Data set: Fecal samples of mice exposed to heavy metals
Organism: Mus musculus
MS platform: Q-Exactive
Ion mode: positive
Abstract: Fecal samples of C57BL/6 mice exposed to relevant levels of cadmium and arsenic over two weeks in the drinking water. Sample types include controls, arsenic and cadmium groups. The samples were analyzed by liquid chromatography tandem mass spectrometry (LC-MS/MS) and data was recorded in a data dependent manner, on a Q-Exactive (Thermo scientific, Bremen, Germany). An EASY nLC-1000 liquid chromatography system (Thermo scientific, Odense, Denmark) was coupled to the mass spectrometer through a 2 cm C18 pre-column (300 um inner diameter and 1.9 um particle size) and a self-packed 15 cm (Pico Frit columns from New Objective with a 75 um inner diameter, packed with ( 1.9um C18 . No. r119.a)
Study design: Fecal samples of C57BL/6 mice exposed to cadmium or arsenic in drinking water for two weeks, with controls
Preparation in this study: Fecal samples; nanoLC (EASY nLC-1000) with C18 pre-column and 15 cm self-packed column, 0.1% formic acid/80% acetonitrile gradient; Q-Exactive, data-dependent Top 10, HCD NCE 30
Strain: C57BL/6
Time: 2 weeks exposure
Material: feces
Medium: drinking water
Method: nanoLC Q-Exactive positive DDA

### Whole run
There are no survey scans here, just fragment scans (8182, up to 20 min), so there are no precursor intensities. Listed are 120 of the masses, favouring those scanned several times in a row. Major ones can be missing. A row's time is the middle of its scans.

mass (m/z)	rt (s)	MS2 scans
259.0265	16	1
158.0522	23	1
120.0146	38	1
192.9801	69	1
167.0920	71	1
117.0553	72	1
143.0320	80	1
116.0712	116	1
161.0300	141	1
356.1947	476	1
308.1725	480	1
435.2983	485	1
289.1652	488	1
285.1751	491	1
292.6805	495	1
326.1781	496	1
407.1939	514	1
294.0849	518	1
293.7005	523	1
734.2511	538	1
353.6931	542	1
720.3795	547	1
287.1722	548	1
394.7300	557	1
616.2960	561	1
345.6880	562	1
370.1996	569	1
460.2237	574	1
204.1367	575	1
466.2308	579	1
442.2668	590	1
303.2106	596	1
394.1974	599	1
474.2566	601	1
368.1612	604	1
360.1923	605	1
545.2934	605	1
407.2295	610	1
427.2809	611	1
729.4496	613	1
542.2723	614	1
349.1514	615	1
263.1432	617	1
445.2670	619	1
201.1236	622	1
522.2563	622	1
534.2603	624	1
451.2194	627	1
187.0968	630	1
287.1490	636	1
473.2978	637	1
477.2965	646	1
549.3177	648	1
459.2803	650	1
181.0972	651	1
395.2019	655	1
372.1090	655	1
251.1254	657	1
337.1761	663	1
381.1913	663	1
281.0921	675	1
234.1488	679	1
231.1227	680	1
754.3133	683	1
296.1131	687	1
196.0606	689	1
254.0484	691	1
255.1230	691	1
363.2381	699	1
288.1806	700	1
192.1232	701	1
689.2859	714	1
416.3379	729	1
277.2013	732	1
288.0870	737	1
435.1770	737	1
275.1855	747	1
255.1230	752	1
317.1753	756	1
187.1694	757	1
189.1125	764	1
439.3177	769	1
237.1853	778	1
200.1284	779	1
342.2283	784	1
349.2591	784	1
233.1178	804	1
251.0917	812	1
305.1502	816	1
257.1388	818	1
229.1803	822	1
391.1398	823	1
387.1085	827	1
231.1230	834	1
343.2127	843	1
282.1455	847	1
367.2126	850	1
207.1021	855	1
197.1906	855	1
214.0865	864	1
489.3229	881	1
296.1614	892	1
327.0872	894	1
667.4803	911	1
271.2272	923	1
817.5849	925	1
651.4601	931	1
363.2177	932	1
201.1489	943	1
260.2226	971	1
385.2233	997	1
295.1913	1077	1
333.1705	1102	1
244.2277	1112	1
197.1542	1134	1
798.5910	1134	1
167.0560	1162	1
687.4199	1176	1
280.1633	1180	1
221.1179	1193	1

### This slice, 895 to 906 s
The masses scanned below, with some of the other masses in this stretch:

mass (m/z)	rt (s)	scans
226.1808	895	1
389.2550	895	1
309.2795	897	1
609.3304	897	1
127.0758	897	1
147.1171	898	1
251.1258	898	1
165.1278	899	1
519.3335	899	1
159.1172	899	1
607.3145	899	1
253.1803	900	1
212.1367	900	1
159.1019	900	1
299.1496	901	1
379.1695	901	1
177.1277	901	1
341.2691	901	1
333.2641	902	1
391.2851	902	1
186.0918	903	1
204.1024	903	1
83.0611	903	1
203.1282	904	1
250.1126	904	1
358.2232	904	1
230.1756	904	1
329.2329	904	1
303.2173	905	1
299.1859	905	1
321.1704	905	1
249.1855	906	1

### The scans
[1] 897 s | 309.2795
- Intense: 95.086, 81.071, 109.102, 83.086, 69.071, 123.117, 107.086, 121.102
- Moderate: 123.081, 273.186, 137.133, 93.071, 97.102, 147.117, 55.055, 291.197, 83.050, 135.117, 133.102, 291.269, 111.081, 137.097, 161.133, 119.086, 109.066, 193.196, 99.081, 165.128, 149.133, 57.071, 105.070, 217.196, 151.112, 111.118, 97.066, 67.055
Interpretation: Ion formula C20H37O2+; adduct and structure open. Likely class: Fatty Acyls.
Fragment ions:
55.055: C4H7+
57.071: C4H9+
67.055: C5H7+
69.071: C5H9+
81.071: C6H9+
83.050: C5H7O+
83.086: C6H11+
93.071: C7H9+
95.086: C7H11+
97.066: C6H9O+
97.102: C7H13+
99.081: C6H11O+
105.070: C8H9+
107.086: C8H11+
109.066: C7H9O+
109.102: C8H13+
111.081: C7H11O+
111.118: C8H15+
119.086: C9H11+
121.102: C9H13+
123.081: C8H11O+
123.117: C9H15+
133.102: C10H13+
135.117: C10H15+
137.097: C9H13O+
137.133: C10H17+
147.117: C11H15+
149.133: C11H17+
151.112: C10H15O+
161.133: C12H17+
165.128: C11H17O+
193.196: C14H25+
291.269: C20H35O+ (loss of H2O)

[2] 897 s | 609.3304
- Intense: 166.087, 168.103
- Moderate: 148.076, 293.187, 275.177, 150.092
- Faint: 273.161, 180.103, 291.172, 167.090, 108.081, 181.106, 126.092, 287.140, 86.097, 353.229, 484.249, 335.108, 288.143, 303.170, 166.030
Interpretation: Ion formula C33H45N4O7+; adduct and structure open. Likely class: Tetrapyrroles and derivatives.
Fragment ions:
108.081: C7H10N+
148.076: C9H10NO+
150.092: C9H12NO+
166.087: C9H12NO2+
168.103: C9H14NO2+
180.103: C10H14NO2+
273.161: C16H21N2O2+
275.177: C16H23N2O2+
291.172: C16H23N2O3+
293.187: C16H25N2O3+

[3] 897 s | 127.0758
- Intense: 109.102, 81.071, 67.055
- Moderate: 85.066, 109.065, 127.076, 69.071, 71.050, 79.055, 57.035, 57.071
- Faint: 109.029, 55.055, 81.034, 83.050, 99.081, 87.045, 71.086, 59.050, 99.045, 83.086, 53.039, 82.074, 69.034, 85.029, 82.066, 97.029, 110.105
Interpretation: Likely formula C7H10O2 ([M+H]+, ion C7H11O2+).
Fragment ions:
55.055: C4H7+ (loss of C3H4O2)
57.035: C3H5O+ (loss of C4H6O)
57.071: C4H9+ (loss of C3H2O2)
59.050: C3H7O+ (loss of C4H4O)
67.055: C5H7+ (loss of C2H4O2)
69.071: C5H9+ (loss of C2H2O2)
71.050: C4H7O+ (loss of C3H4O)
71.086: C5H11+ (loss of C2O2)
79.055: C6H7+ (loss of CH4O2)
81.034: C5H5O+ (loss of C2H6O)
81.071: C6H9+ (loss of CH2O2)
83.050: C5H7O+ (loss of C2H4O)
85.066: C5H9O+ (loss of C2H2O)
87.045: C4H7O2+ (loss of C3H4)
99.081: C6H11O+ (loss of CO)
109.065: C7H9O+ (loss of H2O)
127.076: C7H11O2+ (precursor)

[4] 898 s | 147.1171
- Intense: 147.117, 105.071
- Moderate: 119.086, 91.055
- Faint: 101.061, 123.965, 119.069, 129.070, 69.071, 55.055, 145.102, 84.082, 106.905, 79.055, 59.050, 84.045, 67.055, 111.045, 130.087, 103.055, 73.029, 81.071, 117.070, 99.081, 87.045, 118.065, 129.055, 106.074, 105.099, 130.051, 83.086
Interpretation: Ion formula C11H15+; adduct and structure open. May be an in-source fragment.
Fragment ions:
55.055: C4H7+ (loss of C7H8)
69.071: C5H9+ (loss of C6H6)
91.055: C7H7+ (loss of C4H8)
105.071: C8H9+ (loss of C3H6)
119.086: C9H11+ (loss of C2H4)
147.117: C11H15+ (precursor)

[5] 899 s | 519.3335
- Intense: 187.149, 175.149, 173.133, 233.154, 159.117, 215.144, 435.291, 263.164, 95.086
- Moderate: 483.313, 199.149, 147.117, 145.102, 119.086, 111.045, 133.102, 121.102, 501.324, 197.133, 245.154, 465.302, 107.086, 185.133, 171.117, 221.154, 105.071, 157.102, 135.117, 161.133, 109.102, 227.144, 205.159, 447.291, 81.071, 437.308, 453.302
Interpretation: Best ion formula, uncertain: C30H47O7+.
Fragment ions:
81.071: C6H9+
95.086: C7H11+
105.071: C8H9+
107.086: C8H11+
109.102: C8H13+
111.045: C6H7O2+
119.086: C9H11+
121.102: C9H13+
133.102: C10H13+
135.117: C10H15+
145.102: C11H13+
147.117: C11H15+
157.102: C12H13+
159.117: C12H15+
161.133: C12H17+
171.117: C13H15+
173.133: C13H17+
175.149: C13H19+
185.133: C14H17+
187.149: C14H19+
197.133: C15H17+
199.149: C15H19+
205.159: C14H21O+
215.144: C15H19O+
221.154: C14H21O2+
227.144: C16H19O+
233.154: C15H21O2+
245.154: C16H21O2+
435.291: C29H39O3+
437.308: C29H41O3+
447.291: C30H39O3+
453.302: C29H41O4+
465.302: C30H41O4+ (loss of 3 H2O)
483.313: C30H43O5+ (loss of 2 H2O)
501.324: C30H45O6+ (loss of H2O)

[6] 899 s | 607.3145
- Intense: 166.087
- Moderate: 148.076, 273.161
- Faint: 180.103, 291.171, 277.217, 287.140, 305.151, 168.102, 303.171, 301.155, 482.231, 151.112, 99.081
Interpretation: Ion formula C33H43N4O7+; adduct and structure open. Likely class: Tetrapyrroles and derivatives.
Fragment ions:
148.076: C9H10NO+
166.087: C9H12NO2+
180.103: C10H14NO2+
273.161: C16H21N2O2+
291.171: C16H23N2O3+

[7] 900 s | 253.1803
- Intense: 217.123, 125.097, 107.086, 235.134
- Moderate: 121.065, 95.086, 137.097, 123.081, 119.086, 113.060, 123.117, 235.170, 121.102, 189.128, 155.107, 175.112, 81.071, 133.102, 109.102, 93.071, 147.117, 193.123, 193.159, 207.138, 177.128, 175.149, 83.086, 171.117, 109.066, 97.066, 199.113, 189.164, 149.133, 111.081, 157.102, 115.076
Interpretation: Likely formula C15H24O3 ([M+H]+, ion C15H25O3+).
Fragment ions:
81.071: C6H9+
83.086: C6H11+
93.071: C7H9+
95.086: C7H11+
97.066: C6H9O+
107.086: C8H11+
109.066: C7H9O+
109.102: C8H13+
111.081: C7H11O+
113.060: C6H9O2+
115.076: C6H11O2+
119.086: C9H11+
121.065: C8H9O+
121.102: C9H13+
123.081: C8H11O+
123.117: C9H15+
125.097: C8H13O+
133.102: C10H13+
137.097: C9H13O+
147.117: C11H15+
149.133: C11H17+
155.107: C9H15O2+ (loss of C6H10O)
157.102: C12H13+
171.117: C13H15+
175.112: C12H15O+
175.149: C13H19+ (loss of C2H6O3)
177.128: C12H17O+ (loss of C3H8O2)
189.128: C13H17O+
189.164: C14H21+ (loss of CH2O2 + H2O)
193.123: C12H17O2+ (loss of C3H8O)
193.159: C13H21O+ (loss of C2H4O2)
207.138: C13H19O2+ (loss of C2H6O)
235.170: C15H23O2+ (loss of H2O)

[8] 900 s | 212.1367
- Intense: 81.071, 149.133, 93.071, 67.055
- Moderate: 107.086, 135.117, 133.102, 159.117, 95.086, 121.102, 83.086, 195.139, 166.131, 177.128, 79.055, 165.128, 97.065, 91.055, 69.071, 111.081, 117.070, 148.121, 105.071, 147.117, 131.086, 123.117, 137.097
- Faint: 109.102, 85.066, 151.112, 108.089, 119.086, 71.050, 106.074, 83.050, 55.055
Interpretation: Best ion formula, uncertain: C12H19O3+. What was isolated is the M+1 isotope of that ion.

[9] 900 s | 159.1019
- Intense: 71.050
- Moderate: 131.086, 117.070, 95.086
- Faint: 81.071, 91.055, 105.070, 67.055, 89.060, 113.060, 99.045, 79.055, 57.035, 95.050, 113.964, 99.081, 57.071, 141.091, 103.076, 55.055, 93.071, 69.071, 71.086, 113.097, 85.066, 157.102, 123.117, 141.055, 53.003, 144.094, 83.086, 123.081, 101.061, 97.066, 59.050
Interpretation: Ion formula C8H15O3+; adduct and structure open.
Fragment ions:
67.055: C5H7+ (loss of C3H8O3)
71.050: C4H7O+ (loss of C4H8O2)
81.071: C6H9+ (loss of C2H6O3)
91.055: C7H7+
95.086: C7H11+ (loss of CH2O2 + H2O)
105.070: C8H9+ (loss of 3 H2O)

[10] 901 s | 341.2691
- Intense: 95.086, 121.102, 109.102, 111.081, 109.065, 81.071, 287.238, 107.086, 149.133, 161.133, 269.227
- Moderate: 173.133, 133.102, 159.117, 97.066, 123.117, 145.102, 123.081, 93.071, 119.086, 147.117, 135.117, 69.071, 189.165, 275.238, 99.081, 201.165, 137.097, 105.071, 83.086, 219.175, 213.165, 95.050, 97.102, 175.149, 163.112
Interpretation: Ion formula C20H37O4+; adduct and structure open.
Fragment ions:
69.071: C5H9+
81.071: C6H9+
83.086: C6H11+
93.071: C7H9+
95.050: C6H7O+
95.086: C7H11+
97.066: C6H9O+
97.102: C7H13+
99.081: C6H11O+
105.071: C8H9+
107.086: C8H11+
109.065: C7H9O+
109.102: C8H13+
111.081: C7H11O+
119.086: C9H11+
121.102: C9H13+
123.081: C8H11O+
123.117: C9H15+
133.102: C10H13+
135.117: C10H15+
137.097: C9H13O+
145.102: C11H13+
147.117: C11H15+
149.133: C11H17+
159.117: C12H15+
161.133: C12H17+
163.112: C11H15O+
173.133: C13H17+
175.149: C13H19+
269.227: C20H29+
275.238: C19H31O+
287.238: C20H31O+ (loss of 3 H2O)

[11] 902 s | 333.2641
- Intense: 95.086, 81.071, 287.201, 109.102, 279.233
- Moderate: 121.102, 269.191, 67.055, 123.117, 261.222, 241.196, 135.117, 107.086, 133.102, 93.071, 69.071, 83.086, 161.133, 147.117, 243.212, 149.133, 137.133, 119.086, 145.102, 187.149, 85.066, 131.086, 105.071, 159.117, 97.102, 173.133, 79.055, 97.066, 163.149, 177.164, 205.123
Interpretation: Likely formula C18H36O5 ([M+H]+, ion C18H37O5+). Likely class: Fatty Acyls.
Fragment ions:
67.055: C5H7+
69.071: C5H9+
79.055: C6H7+
81.071: C6H9+
83.086: C6H11+
85.066: C5H9O+
93.071: C7H9+
95.086: C7H11+
97.066: C6H9O+
97.102: C7H13+
105.071: C8H9+
107.086: C8H11+
109.102: C8H13+
119.086: C9H11+
121.102: C9H13+
123.117: C9H15+
131.086: C10H11+
133.102: C10H13+
135.117: C10H15+
137.133: C10H17+
145.102: C11H13+
147.117: C11H15+
149.133: C11H17+
159.117: C12H15+
161.133: C12H17+
163.149: C12H19+
173.133: C13H17+
177.164: C13H21+
243.212: C18H27+
261.222: C18H29O+
279.233: C18H31O2+ (loss of 3 H2O)

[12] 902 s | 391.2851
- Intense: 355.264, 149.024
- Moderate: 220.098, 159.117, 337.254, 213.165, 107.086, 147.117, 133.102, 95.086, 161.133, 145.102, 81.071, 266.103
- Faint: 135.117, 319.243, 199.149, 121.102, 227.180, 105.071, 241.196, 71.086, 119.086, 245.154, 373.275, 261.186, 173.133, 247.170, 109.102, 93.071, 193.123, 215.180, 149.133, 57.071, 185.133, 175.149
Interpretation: [M+H]+ of C24H38O4; probably 12-Ketolithocholic acid, CC(CCC(=O)O)C1CCC2C3CCC4CC(O)CCC4(C)C3CC(=O)C12C or a near isomer. Likely class: Steroids and steroid derivatives.
Fragment ions:
57.071: C4H9+
71.086: C5H11+
81.071: C6H9+
93.071: C7H9+
95.086: C7H11+
105.071: C8H9+
107.086: C8H11+
109.102: C8H13+
119.086: C9H11+
121.102: C9H13+
133.102: C10H13+
135.117: C10H15+
145.102: C11H13+
147.117: C11H15+
149.024: C8H5O3+
149.133: C11H17+
159.117: C12H15+
161.133: C12H17+
173.133: C13H17+
175.149: C13H19+
185.133: C14H17+
193.123: C12H17O2+
199.149: C15H19+
213.165: C16H21+
215.180: C16H23+
227.180: C17H23+
241.196: C18H25+
245.154: C16H21O2+
247.170: C16H23O2+
261.186: C17H25O2+
319.243: C24H31+
337.254: C24H33O+ (loss of 3 H2O)
355.264: C24H35O2+ (loss of 2 H2O)
373.275: C24H37O3+ (loss of H2O)
Ranked candidates for C24H38O4 [M+H]+:
0.28 12-Ketolithocholic acid, CC(CCC(=O)O)C1CCC2C3CCC4CC(O)CCC4(C)C3CC(=O)C12C
0.12 3beta-Hydroxy-11-oxo-5beta-cholan-24-oic Acid, CC(CCC(=O)O)C1CCC2C3CCC4CC(O)CCC4(C)C3C(=O)CC12C
0.06 3alpha,7beta-Dihydroxy-5beta-chol-22-en-24-oic Acid, CC(C=CC(=O)O)C1CCC2C3C(O)CC4CC(O)CCC4(C)C3CCC12C
0.05 7beta-Hydroxy-12-oxo-5beta-cholan-24-oic Acid, CC(CCC(=O)O)C1CCC2C3C(O)CC4CCCCC4(C)C3CC(=O)C12C
0.49 other

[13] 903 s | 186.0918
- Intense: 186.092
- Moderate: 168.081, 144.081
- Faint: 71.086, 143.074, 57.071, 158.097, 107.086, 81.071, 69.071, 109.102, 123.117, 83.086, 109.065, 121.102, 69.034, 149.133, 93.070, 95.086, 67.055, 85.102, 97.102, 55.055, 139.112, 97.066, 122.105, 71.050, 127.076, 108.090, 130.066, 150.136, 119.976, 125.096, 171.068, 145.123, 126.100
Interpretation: Ion formula C12H12NO+; adduct and structure open.
Fragment ions:
55.055: C4H7+
67.055: C5H7+
69.034: C4H5O+
71.050: C4H7O+
81.071: C6H9+
93.070: C7H9+ (loss of C5H3NO)
97.066: C6H9O+ (loss of C6H3N)
109.065: C7H9O+ (loss of C5H3N)
130.066: C9H8N+ (loss of C3H4O)
143.074: C10H9N+•
144.081: C10H10N+ (loss of C2H2O)
158.097: C11H12N+ (loss of CO)
168.081: C12H10N+ (loss of H2O)
186.092: C12H12NO+ (precursor)

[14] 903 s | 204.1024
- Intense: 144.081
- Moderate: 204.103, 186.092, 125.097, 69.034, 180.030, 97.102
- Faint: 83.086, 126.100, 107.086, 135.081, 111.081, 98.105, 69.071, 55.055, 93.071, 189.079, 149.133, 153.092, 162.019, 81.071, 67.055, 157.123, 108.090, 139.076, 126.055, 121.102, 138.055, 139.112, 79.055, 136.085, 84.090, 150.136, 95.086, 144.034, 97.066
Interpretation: Ion formula C12H14NO2+; adduct and structure open. Likely class: Indoles and derivatives.
Fragment ions:
69.034: C4H5O+
83.086: C6H11+
107.086: C8H11+ (loss of C4H3NO2)
144.081: C10H10N+ (loss of C2H4O2)
186.092: C12H12NO+ (loss of H2O)
204.103: C12H14NO2+ (precursor)

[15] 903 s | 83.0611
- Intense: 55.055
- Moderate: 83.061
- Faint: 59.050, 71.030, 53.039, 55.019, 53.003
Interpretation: Likely formula C4H6N2 ([M+H]+, ion C4H7N2+).

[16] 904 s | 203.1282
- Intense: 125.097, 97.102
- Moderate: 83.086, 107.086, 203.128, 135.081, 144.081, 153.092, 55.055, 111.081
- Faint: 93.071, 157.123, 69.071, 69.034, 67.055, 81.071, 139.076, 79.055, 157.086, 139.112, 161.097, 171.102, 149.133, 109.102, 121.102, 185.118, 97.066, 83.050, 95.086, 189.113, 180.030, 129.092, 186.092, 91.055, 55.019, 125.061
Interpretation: Ion formula C10H19O4+; adduct and structure open.
Fragment ions:
55.055: C4H7+
67.055: C5H7+
69.034: C4H5O+
69.071: C5H9+
79.055: C6H7+
81.071: C6H9+
83.086: C6H11+
93.071: C7H9+
97.102: C7H13+
107.086: C8H11+
111.081: C7H11O+ (loss of C3H8O3)
125.097: C8H13O+ (loss of C2H6O3)
135.081: C9H11O+
139.076: C8H11O2+
139.112: C9H15O+ (loss of CH2O2 + H2O)
153.092: C9H13O2+
157.086: C8H13O3+ (loss of C2H6O)
157.123: C9H17O2+ (loss of CH2O2)
203.128: C10H19O4+ (precursor)

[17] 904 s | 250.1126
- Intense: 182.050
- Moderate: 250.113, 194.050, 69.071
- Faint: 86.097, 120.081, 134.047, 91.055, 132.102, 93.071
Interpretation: Likely formula C11H15N5S ([M+H]+, ion C11H16N5S+).
Fragment ions:
69.071: C5H9+
182.050: C6H8N5S+ (loss of C5H8)
194.050: C7H8N5S+ (loss of C4H8)
250.113: C11H16N5S+ (precursor)
Ranked candidates for C11H15N5S [M+H]+:
0.37 N-(3-methylbut-2-enyl)-2-methylsulfanyl-7H-purin-6-amine, CSc1nc(NCC=C(C)C)c2[nH]cnc2n1
0.63 other

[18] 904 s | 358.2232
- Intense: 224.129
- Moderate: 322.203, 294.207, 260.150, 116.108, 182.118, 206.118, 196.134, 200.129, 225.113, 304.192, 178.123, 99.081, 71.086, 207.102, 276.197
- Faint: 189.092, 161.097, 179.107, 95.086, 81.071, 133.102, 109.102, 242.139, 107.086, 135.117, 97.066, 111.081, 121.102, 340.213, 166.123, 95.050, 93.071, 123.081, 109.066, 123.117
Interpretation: Ion formula C18H32NO6+; adduct and structure open.
Fragment ions:
71.086: C5H11+
81.071: C6H9+
93.071: C7H9+
95.050: C6H7O+
95.086: C7H11+
97.066: C6H9O+
99.081: C6H11O+
107.086: C8H11+
109.066: C7H9O+
109.102: C8H13+
111.081: C7H11O+
116.108: C6H14NO+
121.102: C9H13+
123.081: C8H11O+
123.117: C9H15+
133.102: C10H13+
135.117: C10H15+
161.097: C11H13O+
166.123: C10H16NO+
178.123: C11H16NO+
179.107: C11H15O2+
182.118: C10H16NO2+
189.092: C12H13O2+
196.134: C11H18NO2+
200.129: C10H18NO3+
224.129: C12H18NO3+
225.113: C12H17O4+
242.139: C12H20NO4+
260.150: C12H22NO5+ (loss of C6H10O)
276.197: C17H26NO2+
294.207: C17H28NO3+ (loss of CH2O2 + H2O)
304.192: C18H26NO3+ (loss of 3 H2O)
322.203: C18H28NO4+ (loss of 2 H2O)
340.213: C18H30NO5+ (loss of H2O)

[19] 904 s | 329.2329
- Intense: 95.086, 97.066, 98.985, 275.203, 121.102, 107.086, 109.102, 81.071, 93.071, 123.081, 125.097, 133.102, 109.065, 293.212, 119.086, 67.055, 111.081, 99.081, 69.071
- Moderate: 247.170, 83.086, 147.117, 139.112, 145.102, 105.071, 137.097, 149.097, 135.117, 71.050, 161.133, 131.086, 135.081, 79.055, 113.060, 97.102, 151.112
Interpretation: Ion formula C18H33O5+; adduct and structure open.
Fragment ions:
67.055: C5H7+
69.071: C5H9+
71.050: C4H7O+
79.055: C6H7+
81.071: C6H9+
83.086: C6H11+
93.071: C7H9+
95.086: C7H11+
97.066: C6H9O+
97.102: C7H13+
99.081: C6H11O+
105.071: C8H9+
107.086: C8H11+
109.065: C7H9O+
109.102: C8H13+
111.081: C7H11O+
113.060: C6H9O2+
119.086: C9H11+
121.102: C9H13+
123.081: C8H11O+
125.097: C8H13O+
131.086: C10H11+
133.102: C10H13+
135.081: C9H11O+
135.117: C10H15+
137.097: C9H13O+
139.112: C9H15O+
145.102: C11H13+
147.117: C11H15+
149.097: C10H13O+
151.112: C10H15O+
161.133: C12H17+
247.170: C16H23O2+
275.203: C18H27O2+ (loss of 3 H2O)
293.212: C18H29O3+ (loss of 2 H2O)

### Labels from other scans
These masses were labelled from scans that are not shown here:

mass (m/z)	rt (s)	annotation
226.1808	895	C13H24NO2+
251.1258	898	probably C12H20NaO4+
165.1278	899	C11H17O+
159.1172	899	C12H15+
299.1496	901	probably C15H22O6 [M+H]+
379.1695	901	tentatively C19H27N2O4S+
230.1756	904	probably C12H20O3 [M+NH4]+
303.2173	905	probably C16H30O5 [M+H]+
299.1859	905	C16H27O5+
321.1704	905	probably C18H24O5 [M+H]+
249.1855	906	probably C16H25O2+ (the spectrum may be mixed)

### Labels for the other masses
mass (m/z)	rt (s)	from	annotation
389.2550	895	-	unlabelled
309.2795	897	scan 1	C20H37O2+
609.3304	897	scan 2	C33H45N4O7+
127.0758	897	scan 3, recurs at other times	probably C7H10O2 [M+H]+ (perhaps background, or a peak's tail)
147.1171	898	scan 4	C11H15+
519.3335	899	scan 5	tentatively C30H47O7+
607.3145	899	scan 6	C33H43N4O7+
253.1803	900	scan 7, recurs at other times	probably C15H24O3 [M+H]+ (perhaps background, or a peak's tail)
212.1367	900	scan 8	perhaps an isotope peak of C12H19O3+
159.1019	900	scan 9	C8H15O3+
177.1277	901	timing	probably [M+H-2H2O]+ of the molecule that gives 230.1756 (C12H20O3)
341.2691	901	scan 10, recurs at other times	C20H37O4+ (perhaps background, or a peak's tail)
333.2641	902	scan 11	probably C18H36O5 [M+H]+
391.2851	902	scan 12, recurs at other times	likely 12-Ketolithocholic acid or an isomer, C24H38O4 [M+H]+ (perhaps background, or a peak's tail)
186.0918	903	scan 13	C12H12NO+
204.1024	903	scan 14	C12H14NO2+
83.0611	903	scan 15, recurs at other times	probably C4H6N2 [M+H]+ (perhaps background, or a peak's tail)
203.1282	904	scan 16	C10H19O4+
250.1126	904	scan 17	probably C11H15N5S [M+H]+
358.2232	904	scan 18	C18H32NO6+
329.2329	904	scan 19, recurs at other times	C18H33O5+ (perhaps background, or a peak's tail)

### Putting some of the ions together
- At 904 s, 2 masses probably come from one molecule, C12H20O3: 230.1756 [M+NH4]+ and 177.1277 [M+H-2H2O]+.